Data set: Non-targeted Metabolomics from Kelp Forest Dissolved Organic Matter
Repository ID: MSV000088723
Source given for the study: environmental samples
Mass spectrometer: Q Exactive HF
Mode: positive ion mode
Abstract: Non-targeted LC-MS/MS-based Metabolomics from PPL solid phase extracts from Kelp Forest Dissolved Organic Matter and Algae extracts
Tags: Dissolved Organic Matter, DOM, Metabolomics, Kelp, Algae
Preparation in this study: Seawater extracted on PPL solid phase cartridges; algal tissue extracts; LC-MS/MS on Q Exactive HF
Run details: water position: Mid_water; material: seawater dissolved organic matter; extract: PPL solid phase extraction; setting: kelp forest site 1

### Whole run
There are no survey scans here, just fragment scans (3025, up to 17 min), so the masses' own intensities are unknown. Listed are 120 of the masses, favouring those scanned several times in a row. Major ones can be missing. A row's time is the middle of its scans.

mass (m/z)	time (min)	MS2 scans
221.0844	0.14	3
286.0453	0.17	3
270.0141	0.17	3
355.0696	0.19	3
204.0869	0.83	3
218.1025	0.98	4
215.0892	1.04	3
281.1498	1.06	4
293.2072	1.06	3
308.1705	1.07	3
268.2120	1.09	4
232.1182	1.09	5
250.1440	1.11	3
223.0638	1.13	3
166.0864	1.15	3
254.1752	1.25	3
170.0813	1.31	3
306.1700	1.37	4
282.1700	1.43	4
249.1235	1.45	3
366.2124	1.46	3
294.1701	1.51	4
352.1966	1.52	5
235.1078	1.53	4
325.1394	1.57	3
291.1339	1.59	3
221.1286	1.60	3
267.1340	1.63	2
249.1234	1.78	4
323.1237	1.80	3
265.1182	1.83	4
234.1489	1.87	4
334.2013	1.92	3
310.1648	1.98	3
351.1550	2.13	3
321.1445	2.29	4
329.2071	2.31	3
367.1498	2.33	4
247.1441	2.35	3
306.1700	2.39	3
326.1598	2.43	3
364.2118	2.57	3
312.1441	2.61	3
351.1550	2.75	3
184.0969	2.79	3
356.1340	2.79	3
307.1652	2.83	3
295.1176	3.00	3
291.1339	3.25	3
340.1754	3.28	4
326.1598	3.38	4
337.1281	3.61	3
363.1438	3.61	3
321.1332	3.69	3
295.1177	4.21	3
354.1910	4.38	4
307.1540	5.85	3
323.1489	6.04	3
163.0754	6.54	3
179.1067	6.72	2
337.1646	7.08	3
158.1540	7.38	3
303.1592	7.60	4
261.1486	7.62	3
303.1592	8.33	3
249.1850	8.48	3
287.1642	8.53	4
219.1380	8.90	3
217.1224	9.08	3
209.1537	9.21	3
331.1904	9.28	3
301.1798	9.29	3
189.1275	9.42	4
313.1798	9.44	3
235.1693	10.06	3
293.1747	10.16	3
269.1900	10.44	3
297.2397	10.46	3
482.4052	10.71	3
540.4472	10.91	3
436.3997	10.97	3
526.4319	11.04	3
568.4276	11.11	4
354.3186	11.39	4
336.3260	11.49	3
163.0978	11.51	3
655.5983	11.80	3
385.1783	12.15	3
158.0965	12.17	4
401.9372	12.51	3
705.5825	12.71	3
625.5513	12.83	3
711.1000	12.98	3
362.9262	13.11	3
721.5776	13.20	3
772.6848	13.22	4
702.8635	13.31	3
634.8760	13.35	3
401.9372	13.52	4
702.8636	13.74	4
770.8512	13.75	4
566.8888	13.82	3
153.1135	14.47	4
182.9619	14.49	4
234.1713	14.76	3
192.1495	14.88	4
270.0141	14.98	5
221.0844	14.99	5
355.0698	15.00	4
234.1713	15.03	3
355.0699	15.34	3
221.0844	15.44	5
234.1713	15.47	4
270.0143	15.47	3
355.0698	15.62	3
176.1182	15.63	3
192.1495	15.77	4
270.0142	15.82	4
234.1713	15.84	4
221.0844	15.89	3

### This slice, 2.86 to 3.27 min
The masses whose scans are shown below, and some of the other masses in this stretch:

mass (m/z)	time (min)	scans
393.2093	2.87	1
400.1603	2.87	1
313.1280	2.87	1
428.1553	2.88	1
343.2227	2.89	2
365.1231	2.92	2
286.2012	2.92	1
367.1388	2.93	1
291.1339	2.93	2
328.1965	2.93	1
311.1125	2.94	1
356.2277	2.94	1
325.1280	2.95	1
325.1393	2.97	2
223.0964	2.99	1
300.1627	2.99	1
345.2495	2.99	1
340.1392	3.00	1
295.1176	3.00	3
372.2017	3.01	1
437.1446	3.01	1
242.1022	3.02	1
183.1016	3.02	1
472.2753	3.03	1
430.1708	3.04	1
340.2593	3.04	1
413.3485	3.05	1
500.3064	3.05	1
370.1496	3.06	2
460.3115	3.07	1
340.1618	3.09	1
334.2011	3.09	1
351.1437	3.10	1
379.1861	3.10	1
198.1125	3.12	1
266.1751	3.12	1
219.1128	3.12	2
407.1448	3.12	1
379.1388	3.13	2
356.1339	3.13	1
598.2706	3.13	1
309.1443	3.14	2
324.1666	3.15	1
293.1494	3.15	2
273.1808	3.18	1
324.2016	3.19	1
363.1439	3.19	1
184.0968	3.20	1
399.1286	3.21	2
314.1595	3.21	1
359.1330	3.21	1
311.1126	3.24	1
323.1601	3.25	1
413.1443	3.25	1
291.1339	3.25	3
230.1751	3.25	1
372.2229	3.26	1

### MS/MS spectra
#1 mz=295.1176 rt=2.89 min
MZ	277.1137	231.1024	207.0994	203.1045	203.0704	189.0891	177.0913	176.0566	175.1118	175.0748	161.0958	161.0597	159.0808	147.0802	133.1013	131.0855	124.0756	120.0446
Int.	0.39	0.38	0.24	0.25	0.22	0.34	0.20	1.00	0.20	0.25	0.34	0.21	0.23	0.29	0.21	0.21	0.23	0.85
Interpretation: C15H19O6+; most likely C15H18O6 as [M+H]+. No structure assigned. Confidence 0.96.
Fragment ions: 231.1024: C14H15O3+ loss of CH2O2 + H2O; 203.0704: C12H11O3+ loss of C3H8O3; 177.0913: C11H13O2+; 175.1118: C12H15O+; 161.0958: C11H13O+; 161.0597: C10H9O2+; 159.0808: C11H11O+; 147.0802: C10H11O+; 133.1013: C10H13+; 131.0855: C10H11+

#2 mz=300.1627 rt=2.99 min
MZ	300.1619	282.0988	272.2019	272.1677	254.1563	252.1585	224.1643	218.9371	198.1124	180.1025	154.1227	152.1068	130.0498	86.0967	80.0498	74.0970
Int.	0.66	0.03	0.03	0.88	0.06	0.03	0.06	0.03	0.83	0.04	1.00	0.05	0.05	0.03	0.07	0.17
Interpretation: Ranked ion formulas (unconfirmed): C15H26NO3S+, score 0.90. If right, neutral C15H25NO3S, [M+H]+. Assuming C15H26NO3S+: assigned ions: 272.1677 C14H26NO2S+, 224.1643 C13H22NO2+, 198.1124 C10H16NO3+, 154.1227 C9H16NO+, 152.1068 C9H14NO+, 130.0498 C5H8NO3+, 80.0498 C5H6N+, 74.0970 C4H12N+. Neutral losses: CO to 272.1677.

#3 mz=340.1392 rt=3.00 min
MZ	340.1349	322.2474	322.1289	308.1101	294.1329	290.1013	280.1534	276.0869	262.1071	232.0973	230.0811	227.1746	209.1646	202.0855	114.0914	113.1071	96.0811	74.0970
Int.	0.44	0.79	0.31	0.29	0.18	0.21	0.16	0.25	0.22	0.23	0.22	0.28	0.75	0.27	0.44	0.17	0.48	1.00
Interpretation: Tentative composition C16H22NO7+. Confidence 0.83.
Fragment ions: 322.1289: C16H20NO6+ loss of H2O; 276.0869: C14H14NO5+; 262.1071: C14H16NO4+ loss of C2H6O3; 232.0973: C13H14NO3+; 230.0811: C13H12NO3+; 114.0914: C6H12NO+; 96.0811: C6H10N+; 74.0970: C4H12N+

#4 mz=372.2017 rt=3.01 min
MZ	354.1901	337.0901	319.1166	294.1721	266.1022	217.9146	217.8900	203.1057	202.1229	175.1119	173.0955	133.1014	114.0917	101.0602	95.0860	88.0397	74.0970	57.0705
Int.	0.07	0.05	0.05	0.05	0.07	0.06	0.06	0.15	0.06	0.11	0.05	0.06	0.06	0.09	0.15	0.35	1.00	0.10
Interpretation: C18H30NO7+; most likely C18H29NO7 as [M+H]+. No structure assigned. Confidence 0.82.
Fragment ions: 202.1229: C13H16NO+; 175.1119: C12H15O+; 133.1014: C10H13+; 114.0917: C6H12NO+; 101.0602: C5H9O2+; 95.0860: C7H11+; 88.0397: C3H6NO2+; 74.0970: C4H12N+; 57.0705: C4H9+

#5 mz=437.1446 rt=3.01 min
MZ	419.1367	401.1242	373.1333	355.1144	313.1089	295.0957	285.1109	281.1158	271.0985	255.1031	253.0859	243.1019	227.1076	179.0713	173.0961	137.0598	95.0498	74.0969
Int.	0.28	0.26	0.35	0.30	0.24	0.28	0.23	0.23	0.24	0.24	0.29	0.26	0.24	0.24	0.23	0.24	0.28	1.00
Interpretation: Tentative composition C21H25O10+.

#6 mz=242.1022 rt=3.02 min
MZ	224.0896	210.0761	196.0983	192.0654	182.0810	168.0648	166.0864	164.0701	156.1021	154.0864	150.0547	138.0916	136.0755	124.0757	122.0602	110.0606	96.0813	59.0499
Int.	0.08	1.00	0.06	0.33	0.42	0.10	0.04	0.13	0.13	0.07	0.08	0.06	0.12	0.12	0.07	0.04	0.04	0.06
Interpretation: C11H16NO5+; most likely C11H15NO5 as [M+H]+. No structure assigned. Confidence 0.87.
Fragment ions: 210.0761: C10H12NO4+ loss of CH4O; 196.0983: C10H14NO3+ loss of CH2O2; 192.0654: C10H10NO3+; 182.0810: C9H12NO3+ loss of C2H4O2; 166.0864: C9H12NO2+ loss of C2H4O3; 164.0701: C9H10NO2+ loss of C2H6O3; 156.1021: C8H14NO2+ loss of C3H2O3; 154.0864: C8H12NO2+ loss of C3H4O3; 150.0547: C8H8NO2+ loss of C3H8O3; 138.0916: C8H12NO+; 136.0755: C8H10NO+; 124.0757: C7H10NO+; 122.0602: C7H8NO+; 110.0606: C6H8NO+; 59.0499: C3H7O+

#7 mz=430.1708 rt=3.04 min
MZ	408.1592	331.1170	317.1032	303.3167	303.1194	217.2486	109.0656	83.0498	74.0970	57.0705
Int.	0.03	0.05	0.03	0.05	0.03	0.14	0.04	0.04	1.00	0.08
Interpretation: Tentative composition C19H28NO10+. Confidence 0.50.
Fragment ions: 57.0705: C4H9+

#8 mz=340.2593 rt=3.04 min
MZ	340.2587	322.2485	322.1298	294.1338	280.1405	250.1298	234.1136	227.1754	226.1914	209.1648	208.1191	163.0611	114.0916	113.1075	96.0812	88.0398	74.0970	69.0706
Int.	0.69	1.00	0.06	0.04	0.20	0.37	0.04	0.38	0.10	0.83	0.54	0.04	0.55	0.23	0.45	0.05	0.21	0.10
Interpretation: C18H34N3O3+; most likely C18H33N3O3 as [M+H]+. No structure assigned. Confidence 0.79.
Fragment ions: 340.2587: C18H34N3O3+ precursor; 227.1754: C12H23N2O2+; 226.1914: C12H24N3O+; 209.1648: C12H21N2O+; 114.0916: C6H12NO+; 113.1075: C6H13N2+; 96.0812: C6H10N+; 88.0398: C3H6NO2+; 74.0970: C4H12N+; 69.0706: C5H9+
Candidates, with the chance of each: O=C1CCCCCNC(=O)CCCCCNC(=O)CCCCCN1 as [M+H]+: 19%; 6-[6-(6-aminohexanoylamino)hexanoylamino]hexanoic acid, NCCCCCC(=O)NCCCCCC(=O)NCCCCCC(=O)O as [M+H-H2O]+: 12%; not listed: 69%

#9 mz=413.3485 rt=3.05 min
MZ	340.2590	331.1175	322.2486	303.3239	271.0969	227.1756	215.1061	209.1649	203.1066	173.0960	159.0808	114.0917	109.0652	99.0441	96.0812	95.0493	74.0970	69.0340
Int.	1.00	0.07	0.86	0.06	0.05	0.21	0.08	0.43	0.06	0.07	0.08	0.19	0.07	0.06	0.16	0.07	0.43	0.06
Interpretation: By mass alone: 114.0917 C6H12NO+, 109.0652 C7H9O+, 99.0441 C5H7O2+, 96.0812 C6H10N+, 95.0493 C6H7O+, 74.0970 C4H12N+, 69.0340 C4H5O+.

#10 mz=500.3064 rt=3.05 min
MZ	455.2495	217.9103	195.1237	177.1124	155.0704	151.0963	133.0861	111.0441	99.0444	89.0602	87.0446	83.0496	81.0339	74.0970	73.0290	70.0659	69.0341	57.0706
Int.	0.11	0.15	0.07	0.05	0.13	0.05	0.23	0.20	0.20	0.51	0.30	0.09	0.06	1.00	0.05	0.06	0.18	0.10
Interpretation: Tentative composition C22H46NO11+. Confidence 0.51.
Fragment ions: 455.2495: C20H39O11+ loss of C2H7N; 195.1237: C8H19O5+; 177.1124: C8H17O4+; 155.0704: C8H11O3+; 151.0963: C6H15O4+; 133.0861: C6H13O3+; 111.0441: C6H7O2+; 99.0444: C5H7O2+; 89.0602: C4H9O2+; 87.0446: C4H7O2+; 83.0496: C5H7O+; 81.0339: C5H5O+; 74.0970: C4H12N+; 73.0290: C3H5O2+; 70.0659: C4H8N+; 69.0341: C4H5O+; 57.0706: C4H9+

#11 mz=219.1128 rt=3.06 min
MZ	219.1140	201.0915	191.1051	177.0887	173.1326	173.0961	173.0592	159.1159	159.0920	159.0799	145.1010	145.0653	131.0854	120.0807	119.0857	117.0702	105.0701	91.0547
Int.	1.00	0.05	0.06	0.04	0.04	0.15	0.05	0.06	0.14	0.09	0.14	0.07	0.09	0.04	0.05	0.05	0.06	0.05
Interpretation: C12H15N2O2+; most likely C12H14N2O2 as [M+H]+. No structure assigned. Confidence 0.89.
Fragment ions: 219.1140: C12H15N2O2+ precursor; 173.0592: C11H9O2+ loss of CH6N2; 159.0920: C10H11N2+ loss of C2H4O2; 159.0799: C11H11O+ loss of CH4N2O; 145.1010: C11H13+ loss of CH2N2O2; 145.0653: C10H9O+ loss of C2H6N2O; 131.0854: C10H11+ loss of C2H4N2O2; 120.0807: C8H10N+ loss of C4H5NO2; 119.0857: C9H11+; 117.0702: C9H9+; 105.0701: C8H9+; 91.0547: C7H7+

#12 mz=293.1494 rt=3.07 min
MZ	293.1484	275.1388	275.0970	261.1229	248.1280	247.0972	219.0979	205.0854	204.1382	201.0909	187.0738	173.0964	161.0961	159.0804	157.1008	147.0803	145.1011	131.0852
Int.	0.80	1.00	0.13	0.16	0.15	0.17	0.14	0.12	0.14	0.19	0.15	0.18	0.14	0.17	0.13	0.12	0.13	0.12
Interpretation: Ranked ion formulas (unconfirmed): C15H21N2O4+, score 0.92. If right, neutral C15H20N2O4, [M+H]+. Assuming C15H21N2O4+: fragments: 275.1388 C15H19N2O3+, 248.1280 C14H18NO3+, 247.0972 C14H15O4+, 204.1382 C13H18NO+, 201.0909 C13H13O2+, 173.0964 C12H13O+, 161.0961 C11H13O+, 159.0804 C11H11O+, 157.1008 C12H13+, 147.0803 C10H11O+, 145.1011 C11H13+, 131.0852 C10H11+. Neutral losses: H2O to 275.1388, CH4O to 261.1229, CH3NO to 248.1280.

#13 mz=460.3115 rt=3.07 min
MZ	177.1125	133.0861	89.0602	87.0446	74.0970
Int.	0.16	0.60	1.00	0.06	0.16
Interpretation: Tentative composition C20H46NO10+. Confidence 0.57.
Fragment ions: 177.1125: C8H17O4+; 133.0861: C6H13O3+; 89.0602: C4H9O2+; 87.0446: C4H7O2+
Candidates for C20H42O10 [M+NH4]+, with the chance of each: CC(C)(C)OOCCOCCOCCOCCOCCOCCOCCOCCO (in silico): 10%; PEG-10EO, CCOCCOCCOCCOCCOCCOCCOCCOCCOCCO: 4%; not listed: 86%

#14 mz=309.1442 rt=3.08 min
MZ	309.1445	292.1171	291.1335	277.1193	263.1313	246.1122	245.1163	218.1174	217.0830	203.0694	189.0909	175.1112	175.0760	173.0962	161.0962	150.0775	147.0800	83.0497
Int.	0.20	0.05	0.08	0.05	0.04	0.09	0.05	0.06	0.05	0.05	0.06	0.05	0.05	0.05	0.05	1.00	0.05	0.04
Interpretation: Ion formula C15H21N2O5+; adduct and structure open. This scan alone may not settle the call.

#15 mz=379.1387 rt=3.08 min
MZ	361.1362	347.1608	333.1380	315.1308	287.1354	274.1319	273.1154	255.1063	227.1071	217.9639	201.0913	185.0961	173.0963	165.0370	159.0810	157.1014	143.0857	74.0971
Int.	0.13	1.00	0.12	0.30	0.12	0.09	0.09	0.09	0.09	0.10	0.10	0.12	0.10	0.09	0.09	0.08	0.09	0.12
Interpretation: C19H23O8+; most likely C19H22O8 as [M+H]+. No structure assigned. Much of the strong signal is not assigned to this ion.

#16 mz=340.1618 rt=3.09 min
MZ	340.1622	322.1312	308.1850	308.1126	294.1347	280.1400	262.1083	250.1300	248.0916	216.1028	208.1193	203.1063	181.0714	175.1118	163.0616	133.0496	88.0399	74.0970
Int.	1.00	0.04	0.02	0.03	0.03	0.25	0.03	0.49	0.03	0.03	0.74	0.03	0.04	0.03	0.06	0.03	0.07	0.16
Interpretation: Neutral losses: C5H8O4 to 208.1193. By mass alone: 88.0399 C3H6NO2+, 74.0970 C4H12N+.

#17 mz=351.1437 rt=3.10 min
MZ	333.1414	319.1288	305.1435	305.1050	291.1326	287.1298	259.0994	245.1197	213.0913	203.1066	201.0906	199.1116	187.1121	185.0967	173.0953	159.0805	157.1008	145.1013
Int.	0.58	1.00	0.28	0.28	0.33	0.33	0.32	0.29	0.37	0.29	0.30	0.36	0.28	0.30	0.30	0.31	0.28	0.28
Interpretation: By mass alone: 159.0805 C11H11O+, 145.1013 C11H13+.

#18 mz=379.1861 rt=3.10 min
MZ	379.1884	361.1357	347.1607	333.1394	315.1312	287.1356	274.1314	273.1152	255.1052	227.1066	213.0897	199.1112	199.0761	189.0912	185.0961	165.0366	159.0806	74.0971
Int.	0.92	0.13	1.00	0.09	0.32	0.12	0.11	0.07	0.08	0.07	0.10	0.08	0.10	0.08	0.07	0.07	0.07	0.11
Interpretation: Neutral losses: CH4O to 347.1607. By mass alone: 74.0971 C4H12N+.

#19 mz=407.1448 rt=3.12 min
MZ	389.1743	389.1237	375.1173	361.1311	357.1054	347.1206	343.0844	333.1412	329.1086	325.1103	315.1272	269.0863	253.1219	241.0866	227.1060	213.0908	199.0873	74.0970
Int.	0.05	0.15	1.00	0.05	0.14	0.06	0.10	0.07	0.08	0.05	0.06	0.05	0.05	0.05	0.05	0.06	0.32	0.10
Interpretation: Tentative composition C19H23N2O8+. Another ion of the same compound would help confirm this.

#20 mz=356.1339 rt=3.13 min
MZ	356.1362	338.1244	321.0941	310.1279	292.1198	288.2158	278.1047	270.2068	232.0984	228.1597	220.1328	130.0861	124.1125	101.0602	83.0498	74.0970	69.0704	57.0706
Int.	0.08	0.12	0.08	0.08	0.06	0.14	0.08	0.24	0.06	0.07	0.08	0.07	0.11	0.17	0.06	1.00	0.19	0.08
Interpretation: Tentative composition C16H22NO8+. Confidence 0.85.
Fragment ions: 356.1362: C16H22NO8+ precursor; 338.1244: C16H20NO7+ loss of H2O; 232.0984: C13H14NO3+; 220.1328: C13H18NO2+; 130.0861: C6H12NO2+; 124.1125: C8H14N+; 101.0602: C5H9O2+; 83.0498: C5H7O+; 74.0970: C4H12N+; 69.0704: C5H9+; 57.0706: C4H9+

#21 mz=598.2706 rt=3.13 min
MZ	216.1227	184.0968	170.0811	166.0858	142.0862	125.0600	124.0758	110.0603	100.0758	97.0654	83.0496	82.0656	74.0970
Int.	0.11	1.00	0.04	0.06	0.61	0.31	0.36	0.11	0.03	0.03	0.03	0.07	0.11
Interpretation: Tentative composition C25H44NO15+. Confidence 0.54.
Fragment ions: 216.1227: C10H18NO4+; 184.0968: C9H14NO3+; 166.0858: C9H12NO2+; 142.0862: C7H12NO2+; 125.0600: C7H9O2+; 124.0758: C7H10NO+; 110.0603: C6H8NO+; 82.0656: C5H8N+; 74.0970: C4H12N+

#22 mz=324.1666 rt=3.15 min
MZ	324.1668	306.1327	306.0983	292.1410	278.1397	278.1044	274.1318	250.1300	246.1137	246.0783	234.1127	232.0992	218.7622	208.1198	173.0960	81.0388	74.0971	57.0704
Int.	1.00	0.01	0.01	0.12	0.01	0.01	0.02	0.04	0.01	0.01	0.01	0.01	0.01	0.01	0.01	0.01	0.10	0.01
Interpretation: Neutral losses: CH4O to 292.1410. By mass alone: 74.0971 C4H12N+, 57.0704 C4H9+.

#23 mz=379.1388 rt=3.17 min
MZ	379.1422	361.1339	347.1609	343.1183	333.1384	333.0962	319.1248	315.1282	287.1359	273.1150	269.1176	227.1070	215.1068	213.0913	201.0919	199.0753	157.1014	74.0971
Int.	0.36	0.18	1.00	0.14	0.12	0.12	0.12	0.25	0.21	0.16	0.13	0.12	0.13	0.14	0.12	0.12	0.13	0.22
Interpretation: C19H23O8+; most likely C19H22O8 as [M+H]+. No structure assigned.

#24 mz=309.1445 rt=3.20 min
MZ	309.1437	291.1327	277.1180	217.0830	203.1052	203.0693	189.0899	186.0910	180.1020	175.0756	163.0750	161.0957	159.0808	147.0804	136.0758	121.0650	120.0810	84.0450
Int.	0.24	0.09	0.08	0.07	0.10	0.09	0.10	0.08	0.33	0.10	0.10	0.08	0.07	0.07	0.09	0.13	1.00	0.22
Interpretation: C15H21N2O5+; most likely C15H20N2O5 as [M+H]+. No structure assigned. Confidence 0.98. Class: Carboxylic acids and derivatives.
Fragment ions: 309.1437: C15H21N2O5+ precursor; 277.1180: C14H17N2O4+ loss of CH4O; 217.0830: C8H13N2O5+ loss of C7H8; 186.0910: C12H12NO+; 180.1020: C10H14NO2+; 175.0756: C11H11O2+; 163.0750: C10H11O2+; 161.0957: C11H13O+; 159.0808: C11H11O+; 147.0804: C10H11O+; 136.0758: C8H10NO+; 121.0650: C8H9O+; 120.0810: C8H10N+; 84.0450: C4H6NO+
Candidates for C15H20N2O5 [M+H]+, with the chance of each: COC(=O)C(Cc1ccccc1)NC(=O)CCC(N)C(=O)O (in silico): 21%; COC(=O)C(Cc1ccccc1)NC(=O)C(N)CCC(=O)O: 4%; not listed: 75%

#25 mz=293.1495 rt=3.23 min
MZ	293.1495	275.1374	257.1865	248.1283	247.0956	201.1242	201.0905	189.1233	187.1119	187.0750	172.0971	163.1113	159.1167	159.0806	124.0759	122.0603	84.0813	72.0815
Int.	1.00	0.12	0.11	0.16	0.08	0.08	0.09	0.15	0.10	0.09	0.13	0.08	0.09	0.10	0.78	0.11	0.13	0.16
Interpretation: Tentative composition C15H21N2O4+. Confidence 0.82.
Fragment ions: 293.1495: C15H21N2O4+ precursor; 248.1283: C14H18NO3+ loss of CH3NO; 201.1242: C9H17N2O3+ loss of C6H4O; 189.1233: C8H17N2O3+; 187.1119: C13H15O+; 187.0750: C12H11O2+; 172.0971: C8H14NO3+; 163.1113: C11H15O+; 159.1167: C12H15+; 159.0806: C11H11O+; 124.0759: C7H10NO+; 122.0603: C7H8NO+; 84.0813: C5H10N+; 72.0815: C4H10N+

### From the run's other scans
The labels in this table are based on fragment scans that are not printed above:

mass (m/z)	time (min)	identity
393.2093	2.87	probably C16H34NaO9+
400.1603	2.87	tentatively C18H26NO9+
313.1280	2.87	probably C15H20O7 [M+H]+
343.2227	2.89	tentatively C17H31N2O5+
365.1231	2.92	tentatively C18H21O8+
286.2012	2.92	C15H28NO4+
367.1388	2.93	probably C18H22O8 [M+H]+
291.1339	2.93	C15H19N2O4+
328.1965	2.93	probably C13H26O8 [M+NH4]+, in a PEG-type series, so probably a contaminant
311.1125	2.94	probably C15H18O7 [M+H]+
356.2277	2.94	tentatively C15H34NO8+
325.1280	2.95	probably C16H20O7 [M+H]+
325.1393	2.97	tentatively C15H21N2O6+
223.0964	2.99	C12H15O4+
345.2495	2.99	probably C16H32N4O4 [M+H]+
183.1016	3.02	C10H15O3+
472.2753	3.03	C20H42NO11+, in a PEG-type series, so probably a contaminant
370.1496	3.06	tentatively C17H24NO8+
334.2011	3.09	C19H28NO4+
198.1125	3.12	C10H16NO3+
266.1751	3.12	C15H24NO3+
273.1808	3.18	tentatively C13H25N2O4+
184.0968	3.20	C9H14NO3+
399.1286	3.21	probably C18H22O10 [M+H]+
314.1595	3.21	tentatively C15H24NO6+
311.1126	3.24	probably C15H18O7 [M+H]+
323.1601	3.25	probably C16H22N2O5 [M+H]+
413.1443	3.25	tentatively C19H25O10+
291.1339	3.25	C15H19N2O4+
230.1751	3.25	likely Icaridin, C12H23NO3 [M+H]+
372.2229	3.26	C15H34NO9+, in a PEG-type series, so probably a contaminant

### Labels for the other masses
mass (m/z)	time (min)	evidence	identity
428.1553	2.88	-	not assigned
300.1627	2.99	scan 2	not assigned
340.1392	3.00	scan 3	tentatively C16H22NO7+
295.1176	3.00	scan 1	probably C15H18O6 [M+H]+
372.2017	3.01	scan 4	probably C18H29NO7 [M+H]+
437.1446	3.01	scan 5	tentatively C21H25O10+
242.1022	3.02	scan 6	probably C11H15NO5 [M+H]+
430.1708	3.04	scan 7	tentatively C19H28NO10+
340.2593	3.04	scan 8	probably C18H33N3O3 [M+H]+
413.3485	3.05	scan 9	not assigned
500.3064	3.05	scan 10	tentatively C22H46NO11+
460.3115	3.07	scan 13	tentatively C20H46NO10+, in a PEG-type series, so probably a contaminant
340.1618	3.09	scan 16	not assigned
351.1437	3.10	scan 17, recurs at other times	not assigned (perhaps background, or a peak's tail)
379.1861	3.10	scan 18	not assigned
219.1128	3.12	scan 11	probably C12H14N2O2 [M+H]+
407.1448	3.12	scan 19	tentatively C19H23N2O8+
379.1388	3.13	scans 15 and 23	probably C19H22O8 [M+H]+ (the spectrum may be mixed)
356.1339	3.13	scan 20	tentatively C16H22NO8+
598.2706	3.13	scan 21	tentatively C25H44NO15+
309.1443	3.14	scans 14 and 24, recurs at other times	probably C15H20N2O5 [M+H]+ (perhaps background, or a peak's tail)
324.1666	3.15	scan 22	not assigned
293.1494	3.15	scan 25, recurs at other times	tentatively C15H21N2O4+ (perhaps background, or a peak's tail)
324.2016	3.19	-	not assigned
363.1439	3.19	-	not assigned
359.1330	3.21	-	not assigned